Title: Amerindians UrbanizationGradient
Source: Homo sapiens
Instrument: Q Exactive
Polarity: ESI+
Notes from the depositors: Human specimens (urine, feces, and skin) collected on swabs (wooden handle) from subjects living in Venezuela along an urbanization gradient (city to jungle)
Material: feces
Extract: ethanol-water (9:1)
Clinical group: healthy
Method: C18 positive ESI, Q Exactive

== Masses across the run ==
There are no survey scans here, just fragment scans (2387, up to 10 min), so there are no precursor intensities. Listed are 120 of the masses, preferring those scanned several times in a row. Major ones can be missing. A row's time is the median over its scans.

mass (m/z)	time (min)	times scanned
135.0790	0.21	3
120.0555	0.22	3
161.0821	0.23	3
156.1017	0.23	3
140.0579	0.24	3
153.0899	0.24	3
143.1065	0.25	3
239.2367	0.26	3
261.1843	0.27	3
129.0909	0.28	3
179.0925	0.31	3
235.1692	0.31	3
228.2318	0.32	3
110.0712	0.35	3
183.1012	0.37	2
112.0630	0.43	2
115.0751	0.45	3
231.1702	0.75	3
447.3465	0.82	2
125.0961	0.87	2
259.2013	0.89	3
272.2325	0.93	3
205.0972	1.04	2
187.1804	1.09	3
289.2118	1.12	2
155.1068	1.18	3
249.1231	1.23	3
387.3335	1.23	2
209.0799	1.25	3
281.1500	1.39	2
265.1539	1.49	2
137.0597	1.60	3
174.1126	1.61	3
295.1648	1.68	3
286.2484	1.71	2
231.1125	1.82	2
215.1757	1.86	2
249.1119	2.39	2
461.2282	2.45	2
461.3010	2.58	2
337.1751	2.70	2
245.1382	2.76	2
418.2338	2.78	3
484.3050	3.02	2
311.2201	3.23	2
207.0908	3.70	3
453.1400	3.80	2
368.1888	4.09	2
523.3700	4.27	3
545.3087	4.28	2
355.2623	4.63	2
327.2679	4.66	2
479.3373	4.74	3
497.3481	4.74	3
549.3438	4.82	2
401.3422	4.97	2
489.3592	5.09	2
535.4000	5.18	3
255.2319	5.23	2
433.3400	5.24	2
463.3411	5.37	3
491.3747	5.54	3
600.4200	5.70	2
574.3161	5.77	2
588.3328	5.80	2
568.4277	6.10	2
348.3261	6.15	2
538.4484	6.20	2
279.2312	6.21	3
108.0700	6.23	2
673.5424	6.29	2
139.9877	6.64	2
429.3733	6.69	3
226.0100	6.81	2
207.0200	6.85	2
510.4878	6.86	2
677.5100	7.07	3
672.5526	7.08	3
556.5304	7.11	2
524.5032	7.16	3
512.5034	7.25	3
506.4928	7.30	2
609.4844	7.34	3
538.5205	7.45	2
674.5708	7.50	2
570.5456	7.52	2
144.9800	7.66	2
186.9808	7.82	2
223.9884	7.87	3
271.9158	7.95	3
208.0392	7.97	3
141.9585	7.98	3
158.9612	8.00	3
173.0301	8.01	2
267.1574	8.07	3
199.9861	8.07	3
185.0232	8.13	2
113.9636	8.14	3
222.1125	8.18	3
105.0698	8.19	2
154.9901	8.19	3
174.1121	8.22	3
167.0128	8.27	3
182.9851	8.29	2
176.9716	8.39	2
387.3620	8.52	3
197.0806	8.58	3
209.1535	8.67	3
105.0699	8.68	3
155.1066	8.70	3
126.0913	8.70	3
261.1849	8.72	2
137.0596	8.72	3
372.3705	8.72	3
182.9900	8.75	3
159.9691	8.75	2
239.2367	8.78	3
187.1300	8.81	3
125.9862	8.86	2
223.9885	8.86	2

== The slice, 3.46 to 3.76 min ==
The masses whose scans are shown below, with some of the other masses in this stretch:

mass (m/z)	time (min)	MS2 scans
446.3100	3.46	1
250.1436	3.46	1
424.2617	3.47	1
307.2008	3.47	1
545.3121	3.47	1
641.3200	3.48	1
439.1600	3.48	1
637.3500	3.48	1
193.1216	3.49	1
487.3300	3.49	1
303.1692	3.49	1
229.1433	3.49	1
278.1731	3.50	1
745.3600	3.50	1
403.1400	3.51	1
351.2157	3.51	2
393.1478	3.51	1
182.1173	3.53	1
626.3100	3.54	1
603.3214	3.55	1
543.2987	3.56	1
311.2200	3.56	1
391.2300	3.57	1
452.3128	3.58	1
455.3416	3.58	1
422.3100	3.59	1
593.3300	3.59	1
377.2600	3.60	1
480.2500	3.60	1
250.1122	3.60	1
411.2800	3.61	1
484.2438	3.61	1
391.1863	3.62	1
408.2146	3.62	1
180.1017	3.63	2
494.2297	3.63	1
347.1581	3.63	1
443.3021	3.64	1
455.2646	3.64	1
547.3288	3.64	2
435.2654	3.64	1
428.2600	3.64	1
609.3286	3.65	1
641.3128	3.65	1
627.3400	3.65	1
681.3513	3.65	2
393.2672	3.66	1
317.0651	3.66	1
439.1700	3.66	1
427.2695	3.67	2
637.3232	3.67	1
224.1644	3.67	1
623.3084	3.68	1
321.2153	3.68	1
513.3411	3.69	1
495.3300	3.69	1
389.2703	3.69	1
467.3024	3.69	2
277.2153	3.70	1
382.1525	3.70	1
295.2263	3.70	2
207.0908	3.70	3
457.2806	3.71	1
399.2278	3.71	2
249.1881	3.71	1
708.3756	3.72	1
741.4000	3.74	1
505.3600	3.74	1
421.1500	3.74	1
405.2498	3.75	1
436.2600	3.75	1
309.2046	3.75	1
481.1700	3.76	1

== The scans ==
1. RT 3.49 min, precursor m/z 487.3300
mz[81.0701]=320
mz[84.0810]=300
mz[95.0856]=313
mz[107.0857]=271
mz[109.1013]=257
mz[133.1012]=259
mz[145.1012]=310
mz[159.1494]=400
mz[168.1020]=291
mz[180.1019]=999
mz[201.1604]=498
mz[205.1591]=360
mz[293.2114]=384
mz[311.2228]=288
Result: By mass alone: 145.1012 C11H13+, 107.0857 C8H11+, 95.0856 C7H11+, 84.0810 C5H10N+, 81.0701 C6H9+. Possible markers: 84.0810 (lysine or pipecolate immonium).

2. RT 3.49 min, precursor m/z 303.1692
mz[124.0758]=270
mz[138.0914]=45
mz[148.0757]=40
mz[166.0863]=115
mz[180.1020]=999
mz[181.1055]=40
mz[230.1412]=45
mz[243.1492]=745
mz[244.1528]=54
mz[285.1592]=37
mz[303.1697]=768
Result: Peaks explained: 243.1492 C15H19N2O+, 180.1020 C10H14NO2+, 166.0863 C9H12NO2+, 148.0757 C9H10NO+, 138.0914 C8H12NO+, 124.0758 C7H10NO+. Likely formula C17H22N2O3 ([M+H]+, ion C17H23N2O3+).
Possible structures for C17H22N2O3 [M+H]+ (probability):
CCC1=C(C)C(=O)NC1=Cc1[nH]c(C)c(CCC(=O)O)c1C 0.17
CCC1=C(C)C(=O)NC1=Cc1[nH]c(C)c(CC(=O)OC)c1C 0.04
C=CC1=C(C)C(Cc2[nH]cc(CCC(=O)OC)c2C)NC1=O 0.04
none of these 0.75

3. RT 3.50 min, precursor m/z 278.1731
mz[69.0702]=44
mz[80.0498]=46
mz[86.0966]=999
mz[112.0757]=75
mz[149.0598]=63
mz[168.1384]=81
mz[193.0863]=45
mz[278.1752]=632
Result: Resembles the [M+H]+ spectrum of Tetrahydropiperine (O=C(CCCCc1ccc2c(c1)OCO2)N1CCCCC1, m/z 290.1751); the precursor differs by -C. 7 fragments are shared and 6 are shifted. Formula C16H23NO3, [M+H]+. Treat the relationship as a lead only.

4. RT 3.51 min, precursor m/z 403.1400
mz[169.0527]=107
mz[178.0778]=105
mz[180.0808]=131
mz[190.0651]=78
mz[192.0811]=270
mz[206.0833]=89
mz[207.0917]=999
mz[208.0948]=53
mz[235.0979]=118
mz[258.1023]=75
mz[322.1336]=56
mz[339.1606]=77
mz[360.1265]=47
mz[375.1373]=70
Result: Ion formula probably C22H20ClN6+.
Possible structures (probability):
CCC=Cc1nc(Cl)c(CO)n1Cc1ccc(-c2ccccc2-c2nn[nH]n2)cc1 as [M+H-H2O]+ 0.16
C#CCCc1nc(Cl)c(C)n1Cc1ccc(-c2ccccc2-c2nn[nH]n2)cc1 as [M+H]+ (in silico) 0.07
none of these 0.77

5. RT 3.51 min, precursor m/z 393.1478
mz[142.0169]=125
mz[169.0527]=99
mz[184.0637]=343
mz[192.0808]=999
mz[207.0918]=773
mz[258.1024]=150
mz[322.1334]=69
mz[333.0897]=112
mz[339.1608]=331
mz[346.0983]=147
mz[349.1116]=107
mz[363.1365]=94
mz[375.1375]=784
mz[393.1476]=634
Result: Losses from the precursor: H2O to 375.1375. Candidate ion formulas, none certain: C22H22ClN4O+ 0.79. The first would be C22H21ClN4O as [M+H]+. Under C22H22ClN4O+: fragment formulas: 375.1375 C22H20ClN4+, 339.1608 C22H19N4+, 258.1024 C17H12N3+, 207.0918 C14H11N2+, 192.0808 C14H10N+, 184.0637 C8H11ClN3+.

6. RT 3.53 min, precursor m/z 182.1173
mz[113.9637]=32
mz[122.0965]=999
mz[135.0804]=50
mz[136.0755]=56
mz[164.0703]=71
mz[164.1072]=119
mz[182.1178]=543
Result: Composition C10H16NO2+; not identified further.

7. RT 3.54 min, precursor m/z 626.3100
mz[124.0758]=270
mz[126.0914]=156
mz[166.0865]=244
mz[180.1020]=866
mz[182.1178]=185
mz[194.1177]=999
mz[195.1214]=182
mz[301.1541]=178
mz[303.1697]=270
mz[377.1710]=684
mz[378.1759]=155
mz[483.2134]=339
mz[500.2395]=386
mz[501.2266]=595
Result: Unknown.

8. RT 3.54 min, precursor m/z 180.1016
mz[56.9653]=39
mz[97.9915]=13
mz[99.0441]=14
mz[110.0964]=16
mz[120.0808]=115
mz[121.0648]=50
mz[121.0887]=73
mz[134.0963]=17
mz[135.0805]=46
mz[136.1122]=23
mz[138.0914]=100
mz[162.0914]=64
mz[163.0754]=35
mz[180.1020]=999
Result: Fragments: 162.0914 C10H12NO+, 138.0914 C8H12NO+, 120.0808 C8H10N+. Composition C10H14NO2+; not identified further.

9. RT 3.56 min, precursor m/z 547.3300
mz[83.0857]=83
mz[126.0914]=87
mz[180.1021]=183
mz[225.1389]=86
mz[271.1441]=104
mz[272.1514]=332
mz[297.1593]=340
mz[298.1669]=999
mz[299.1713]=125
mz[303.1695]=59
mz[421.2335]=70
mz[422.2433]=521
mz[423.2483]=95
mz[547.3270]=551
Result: Ion formula probably C32H43N4O4+. A better scan would help confirm this.

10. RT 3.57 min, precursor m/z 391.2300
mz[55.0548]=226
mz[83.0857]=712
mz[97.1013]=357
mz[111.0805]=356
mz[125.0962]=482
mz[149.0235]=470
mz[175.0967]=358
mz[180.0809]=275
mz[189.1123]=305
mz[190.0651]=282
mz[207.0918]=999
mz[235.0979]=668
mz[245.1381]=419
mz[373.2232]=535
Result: Ion formula probably C19H35O8+. A better scan would help confirm this.

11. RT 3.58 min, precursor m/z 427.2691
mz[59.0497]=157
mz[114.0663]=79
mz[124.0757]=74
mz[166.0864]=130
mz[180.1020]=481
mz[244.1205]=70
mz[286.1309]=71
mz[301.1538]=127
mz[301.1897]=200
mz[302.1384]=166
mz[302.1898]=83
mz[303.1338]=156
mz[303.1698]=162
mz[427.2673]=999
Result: By mass alone: 59.0497 C3H7O+.

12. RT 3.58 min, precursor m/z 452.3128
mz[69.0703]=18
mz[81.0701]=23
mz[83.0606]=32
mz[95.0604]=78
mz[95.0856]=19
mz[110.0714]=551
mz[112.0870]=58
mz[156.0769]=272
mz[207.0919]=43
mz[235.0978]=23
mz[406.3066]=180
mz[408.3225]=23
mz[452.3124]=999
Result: Likely formula C24H41N3O5 ([M+H]+, ion C24H42N3O5+). Class: Carboxylic acids and derivatives.
Possible structures for C24H41N3O5 [M+H]+ (probability):
O=C(O)CCCCCCCCCCCCCCCCC(=O)NC(Cc1cnc[nH]1)C(=O)O (in silico) 0.09
O=C(CCCCCCCC1OC1CCCCCCCCO)NC(Cc1cnc[nH]1)C(=O)O (in silico) 0.05
none of these 0.86

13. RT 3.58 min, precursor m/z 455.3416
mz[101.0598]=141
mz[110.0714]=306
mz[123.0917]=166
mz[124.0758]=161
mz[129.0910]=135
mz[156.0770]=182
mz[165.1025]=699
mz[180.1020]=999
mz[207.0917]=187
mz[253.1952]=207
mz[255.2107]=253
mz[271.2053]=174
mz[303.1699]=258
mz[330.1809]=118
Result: By mass alone: 123.0917 C7H11N2+.

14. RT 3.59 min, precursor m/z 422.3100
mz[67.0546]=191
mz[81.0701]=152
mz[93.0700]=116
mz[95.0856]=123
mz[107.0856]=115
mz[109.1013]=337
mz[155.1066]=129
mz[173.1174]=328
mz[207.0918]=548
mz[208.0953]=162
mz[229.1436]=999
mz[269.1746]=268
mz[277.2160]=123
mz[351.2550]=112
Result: Peaks explained: 229.1436 C12H21O4+, 173.1174 C9H17O3+, 155.1066 C9H15O2+, 109.1013 C8H13+, 81.0701 C6H9+, 67.0546 C5H7+. Likely the lipid MG 18:1;O3 (C21H40O7, [M+NH4]+).

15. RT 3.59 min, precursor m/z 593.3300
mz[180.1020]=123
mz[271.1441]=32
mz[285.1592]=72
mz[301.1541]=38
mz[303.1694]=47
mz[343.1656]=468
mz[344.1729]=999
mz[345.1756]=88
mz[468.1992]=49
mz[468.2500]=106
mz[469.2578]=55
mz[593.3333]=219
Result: Assigned product ions: 343.1656 C19H23N2O4+, 180.1020 C10H14NO2+. Likely formula C33H44N4O6 ([M+H]+, ion C33H45N4O6+).

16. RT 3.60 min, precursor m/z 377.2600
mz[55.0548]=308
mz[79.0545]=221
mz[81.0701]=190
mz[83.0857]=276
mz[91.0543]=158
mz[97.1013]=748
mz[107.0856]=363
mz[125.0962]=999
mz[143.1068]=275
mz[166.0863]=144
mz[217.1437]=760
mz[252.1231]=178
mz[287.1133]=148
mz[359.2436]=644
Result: By mass alone: 107.0856 C8H11+, 97.1013 C7H13+, 83.0857 C6H11+, 79.0545 C6H7+, 55.0548 C4H7+.

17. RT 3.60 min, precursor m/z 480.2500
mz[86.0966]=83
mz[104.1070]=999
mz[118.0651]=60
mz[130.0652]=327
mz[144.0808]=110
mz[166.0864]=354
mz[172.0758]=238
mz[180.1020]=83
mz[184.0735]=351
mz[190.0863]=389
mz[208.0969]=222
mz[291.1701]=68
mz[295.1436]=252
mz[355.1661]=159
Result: By mass alone: 144.0808 C10H10N+, 130.0652 C9H8N+, 118.0651 C8H8N+, 104.1070 C5H14NO+, 86.0966 C5H12N+. Possible markers: 130.0652 (indole methylene), 104.1070 (choline).

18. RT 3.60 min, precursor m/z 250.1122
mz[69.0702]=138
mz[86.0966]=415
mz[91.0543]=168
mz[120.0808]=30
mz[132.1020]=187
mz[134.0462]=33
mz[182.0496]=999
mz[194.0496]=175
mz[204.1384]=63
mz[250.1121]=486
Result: Losses from the precursor: C4H8 to 194.0496, C5H8 to 182.0496. Tentatively N-(3-methylbut-2-enyl)-2-methylsulfanyl-7H-purin-6-amine, CSc1nc(NCC=C(C)C)c2[nH]cnc2n1 (C11H15N5S, [M+H]+).
Possible structures for C11H15N5S [M+H]+ (probability):
N-(3-methylbut-2-enyl)-2-methylsulfanyl-7H-purin-6-amine, CSc1nc(NCC=C(C)C)c2[nH]cnc2n1 0.58
none of these 0.42

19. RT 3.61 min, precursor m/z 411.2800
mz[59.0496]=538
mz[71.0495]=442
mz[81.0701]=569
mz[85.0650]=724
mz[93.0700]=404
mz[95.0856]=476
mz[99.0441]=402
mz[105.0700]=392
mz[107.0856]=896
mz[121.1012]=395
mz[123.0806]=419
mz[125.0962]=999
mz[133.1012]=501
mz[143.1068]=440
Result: By mass alone: 133.1012 C10H13+, 107.0856 C8H11+, 95.0856 C7H11+, 81.0701 C6H9+, 59.0496 C3H7O+.

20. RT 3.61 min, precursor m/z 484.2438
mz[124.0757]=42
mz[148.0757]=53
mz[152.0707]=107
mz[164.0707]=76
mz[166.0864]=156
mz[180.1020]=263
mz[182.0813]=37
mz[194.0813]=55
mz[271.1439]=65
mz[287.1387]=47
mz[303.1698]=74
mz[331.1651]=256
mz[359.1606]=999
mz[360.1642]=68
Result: Likely formula C26H33N3O6 ([M+H]+, ion C26H34N3O6+).

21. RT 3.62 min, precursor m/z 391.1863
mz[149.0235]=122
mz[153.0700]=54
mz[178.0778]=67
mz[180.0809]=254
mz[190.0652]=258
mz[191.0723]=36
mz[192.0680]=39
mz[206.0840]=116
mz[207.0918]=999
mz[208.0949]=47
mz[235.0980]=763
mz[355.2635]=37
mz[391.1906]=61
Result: Likely formula C21H22N6O2 ([M+H]+, ion C21H23N6O2+).

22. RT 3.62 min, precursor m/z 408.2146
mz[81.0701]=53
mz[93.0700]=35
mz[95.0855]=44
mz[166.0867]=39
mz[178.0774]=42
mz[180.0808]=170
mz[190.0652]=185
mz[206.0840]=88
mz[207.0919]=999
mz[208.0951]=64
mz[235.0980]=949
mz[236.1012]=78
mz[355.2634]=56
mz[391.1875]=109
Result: Appears at about the same time as scan 21, and the two masses fit one molecule, C21H22N6O2, as [M+H]+ there and [M+NH4]+ here. So this ion is probably C21H26N7O2+.

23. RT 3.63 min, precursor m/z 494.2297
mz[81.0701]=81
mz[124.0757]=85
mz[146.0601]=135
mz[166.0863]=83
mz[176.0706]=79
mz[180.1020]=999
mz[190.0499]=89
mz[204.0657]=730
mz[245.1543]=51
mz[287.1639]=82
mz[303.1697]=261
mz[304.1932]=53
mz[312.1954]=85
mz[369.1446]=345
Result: Ion formula probably C27H32N3O6+.

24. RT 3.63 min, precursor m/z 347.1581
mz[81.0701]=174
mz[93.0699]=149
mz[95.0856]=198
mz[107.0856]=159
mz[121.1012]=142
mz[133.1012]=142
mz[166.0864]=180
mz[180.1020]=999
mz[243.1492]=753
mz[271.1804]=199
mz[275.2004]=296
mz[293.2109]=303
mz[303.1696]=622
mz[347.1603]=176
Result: Likely formula C18H22N2O5 ([M+H]+, ion C18H23N2O5+).

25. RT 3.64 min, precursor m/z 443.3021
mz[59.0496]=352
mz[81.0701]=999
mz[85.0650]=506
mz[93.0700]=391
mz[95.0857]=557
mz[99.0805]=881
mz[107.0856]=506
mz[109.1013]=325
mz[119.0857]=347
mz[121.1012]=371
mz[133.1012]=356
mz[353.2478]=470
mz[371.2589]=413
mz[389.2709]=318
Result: Losses from the precursor: 3 H2O to 389.2709. By mass alone: 133.1012 C10H13+, 107.0856 C8H11+, 95.0857 C7H11+, 93.0700 C7H9+, 81.0701 C6H9+.

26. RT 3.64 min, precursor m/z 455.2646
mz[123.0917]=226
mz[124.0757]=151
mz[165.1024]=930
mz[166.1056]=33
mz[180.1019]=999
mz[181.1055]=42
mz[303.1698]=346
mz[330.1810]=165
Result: Assigned ions: 180.1019 C10H14NO2+, 165.1024 C9H13N2O+. Likely formula C25H34N4O4 ([M+H]+, ion C25H35N4O4+).

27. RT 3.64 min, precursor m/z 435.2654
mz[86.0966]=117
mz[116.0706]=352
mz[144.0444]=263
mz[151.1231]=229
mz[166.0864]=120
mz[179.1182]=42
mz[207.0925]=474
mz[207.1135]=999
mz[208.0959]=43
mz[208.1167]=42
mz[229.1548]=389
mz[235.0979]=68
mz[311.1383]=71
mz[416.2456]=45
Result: By mass alone: 151.1231 C9H15N2+, 116.0706 C5H10NO2+, 86.0966 C5H12N+. Candidate ion formulas, none certain: C27H35N2O3+ 0.48.

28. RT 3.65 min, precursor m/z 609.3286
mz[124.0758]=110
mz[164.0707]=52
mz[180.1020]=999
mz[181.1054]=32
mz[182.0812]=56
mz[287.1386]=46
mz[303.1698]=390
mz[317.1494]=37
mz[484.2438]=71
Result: Assigned product ions: 484.2438 C26H34N3O6+, 303.1698 C17H23N2O3+, 182.0812 C9H12NO3+, 180.1020 C10H14NO2+, 164.0707 C9H10NO2+, 124.0758 C7H10NO+. Likely formula C33H44N4O7 ([M+H]+, ion C33H45N4O7+). Class: Tetrapyrroles and derivatives.

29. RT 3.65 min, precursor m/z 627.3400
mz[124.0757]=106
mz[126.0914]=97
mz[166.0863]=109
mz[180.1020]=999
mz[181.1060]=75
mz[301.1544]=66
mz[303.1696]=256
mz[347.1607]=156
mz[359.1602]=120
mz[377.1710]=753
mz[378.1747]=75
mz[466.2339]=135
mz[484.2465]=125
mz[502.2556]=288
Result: Assigned product ions: 502.2556 C26H36N3O7+, 377.1710 C19H25N2O6+, 180.1020 C10H14NO2+. Likely formula C33H46N4O8 ([M+H]+, ion C33H47N4O8+).

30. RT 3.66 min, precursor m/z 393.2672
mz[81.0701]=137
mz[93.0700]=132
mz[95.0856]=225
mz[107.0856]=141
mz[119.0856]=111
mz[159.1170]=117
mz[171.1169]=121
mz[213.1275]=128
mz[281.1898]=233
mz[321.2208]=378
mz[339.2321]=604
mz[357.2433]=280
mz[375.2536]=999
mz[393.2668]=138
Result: By mass alone: 171.1169 C13H15+, 107.0856 C8H11+, 95.0856 C7H11+, 93.0700 C7H9+, 81.0701 C6H9+.

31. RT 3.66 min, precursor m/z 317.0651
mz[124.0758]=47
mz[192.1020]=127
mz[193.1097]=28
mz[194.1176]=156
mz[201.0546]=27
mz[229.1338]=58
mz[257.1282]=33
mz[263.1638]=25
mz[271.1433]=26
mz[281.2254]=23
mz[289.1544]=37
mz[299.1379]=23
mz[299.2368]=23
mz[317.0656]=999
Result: No annotation.

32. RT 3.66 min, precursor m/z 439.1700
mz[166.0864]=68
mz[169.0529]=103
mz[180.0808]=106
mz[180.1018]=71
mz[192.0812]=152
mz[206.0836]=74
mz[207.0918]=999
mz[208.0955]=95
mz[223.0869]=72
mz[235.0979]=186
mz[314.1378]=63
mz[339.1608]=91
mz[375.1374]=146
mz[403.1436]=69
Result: Fragments: 235.0979 C14H11N4+, 207.0918 C14H11N2+, 192.0812 C14H10N+, 180.0808 C13H10N+. Ion formula probably C25H23N6S+.

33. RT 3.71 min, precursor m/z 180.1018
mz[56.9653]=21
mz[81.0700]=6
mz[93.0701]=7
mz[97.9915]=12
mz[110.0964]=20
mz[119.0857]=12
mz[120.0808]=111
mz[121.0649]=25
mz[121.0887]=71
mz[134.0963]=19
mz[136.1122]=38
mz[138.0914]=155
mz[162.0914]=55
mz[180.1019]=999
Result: Composition C10H14NO2+; not identified further. Possibly formed in the source.

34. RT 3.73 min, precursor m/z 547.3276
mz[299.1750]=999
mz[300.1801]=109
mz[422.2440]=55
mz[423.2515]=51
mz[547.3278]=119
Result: Likely formula C32H42N4O4 ([M+H]+, ion C32H43N4O4+). A better scan would help confirm this.

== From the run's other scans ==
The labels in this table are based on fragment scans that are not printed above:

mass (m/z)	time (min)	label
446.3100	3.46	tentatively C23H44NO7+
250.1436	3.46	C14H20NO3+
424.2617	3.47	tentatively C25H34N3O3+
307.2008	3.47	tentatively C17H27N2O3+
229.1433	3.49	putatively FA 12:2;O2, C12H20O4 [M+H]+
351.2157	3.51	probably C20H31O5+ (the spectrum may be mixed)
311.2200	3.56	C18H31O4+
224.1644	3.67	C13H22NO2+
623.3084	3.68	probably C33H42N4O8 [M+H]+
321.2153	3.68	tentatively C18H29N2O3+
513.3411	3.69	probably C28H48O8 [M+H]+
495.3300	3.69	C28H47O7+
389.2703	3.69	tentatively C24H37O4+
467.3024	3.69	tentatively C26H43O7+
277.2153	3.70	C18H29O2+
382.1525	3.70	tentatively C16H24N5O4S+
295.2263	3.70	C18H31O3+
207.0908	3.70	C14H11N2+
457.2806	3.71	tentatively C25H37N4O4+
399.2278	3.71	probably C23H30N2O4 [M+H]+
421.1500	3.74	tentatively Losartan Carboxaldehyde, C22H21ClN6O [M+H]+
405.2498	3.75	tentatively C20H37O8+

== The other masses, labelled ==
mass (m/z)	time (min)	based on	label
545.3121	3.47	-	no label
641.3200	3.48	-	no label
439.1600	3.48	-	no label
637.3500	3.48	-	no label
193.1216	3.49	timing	probably [M+H-2H2O]+ of the molecule that gives 229.1433 (putatively FA 12:2;O2)
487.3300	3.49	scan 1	no label
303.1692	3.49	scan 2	probably C17H22N2O3 [M+H]+
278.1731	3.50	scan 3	probably C16H23NO3 [M+H]+
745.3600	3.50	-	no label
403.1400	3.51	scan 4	tentatively C22H20ClN6+
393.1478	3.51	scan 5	no label
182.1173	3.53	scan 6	C10H16NO2+
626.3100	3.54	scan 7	no label
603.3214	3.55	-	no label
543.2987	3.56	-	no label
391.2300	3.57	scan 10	tentatively C19H35O8+
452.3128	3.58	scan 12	probably C24H41N3O5 [M+H]+
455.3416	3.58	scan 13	no label
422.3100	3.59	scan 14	likely MG 18:1;O3, C21H40O7 [M+NH4]+
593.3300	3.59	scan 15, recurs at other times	probably C33H44N4O6 [M+H]+ (perhaps background, or a peak's tail)
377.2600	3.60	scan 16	no label
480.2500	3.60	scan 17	no label
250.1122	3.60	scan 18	tentatively N-(3-methylbut-2-enyl)-2-methylsulfanyl-7H-purin-6-amine, C11H15N5S [M+H]+
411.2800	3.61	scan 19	no label
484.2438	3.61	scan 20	probably C26H33N3O6 [M+H]+
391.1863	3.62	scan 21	probably C21H22N6O2 [M+H]+
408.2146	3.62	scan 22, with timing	probably [M+NH4]+ of the molecule that gives 391.1863 (C21H22N6O2)
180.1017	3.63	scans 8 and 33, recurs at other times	C10H14NO2+ (perhaps background, or a peak's tail)
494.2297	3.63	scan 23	tentatively C27H32N3O6+
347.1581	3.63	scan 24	probably C18H22N2O5 [M+H]+
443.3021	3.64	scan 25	no label
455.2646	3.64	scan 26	probably C25H34N4O4 [M+H]+
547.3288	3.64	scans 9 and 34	probably C32H42N4O4 [M+H]+
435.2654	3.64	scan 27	no label
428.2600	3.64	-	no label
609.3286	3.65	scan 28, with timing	probably [M+H-H2O]+ of the molecule that gives 627.3400 (C33H46N4O8)
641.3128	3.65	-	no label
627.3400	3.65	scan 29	probably C33H46N4O8 [M+H]+
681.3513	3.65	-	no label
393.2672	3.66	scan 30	no label
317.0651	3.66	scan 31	no label
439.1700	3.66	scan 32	tentatively C25H23N6S+
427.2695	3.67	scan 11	no label
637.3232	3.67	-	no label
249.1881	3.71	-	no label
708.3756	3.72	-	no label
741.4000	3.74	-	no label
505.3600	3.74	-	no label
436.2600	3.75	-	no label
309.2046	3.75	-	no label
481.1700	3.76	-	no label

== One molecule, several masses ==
- At 3.49 min, 2 masses probably come from one molecule, putatively FA 12:2;O2 (C12H20O4): 229.1433 [M+H]+ and 193.1216 [M+H-2H2O]+.
- At 3.62 min, 2 masses probably come from one molecule, C21H22N6O2: 391.1863 [M+H]+ and 408.2146 [M+NH4]+.
- At 3.65 min, 2 masses probably come from one molecule, C33H46N4O8: 627.3400 [M+H]+ and 609.3286 [M+H-H2O]+.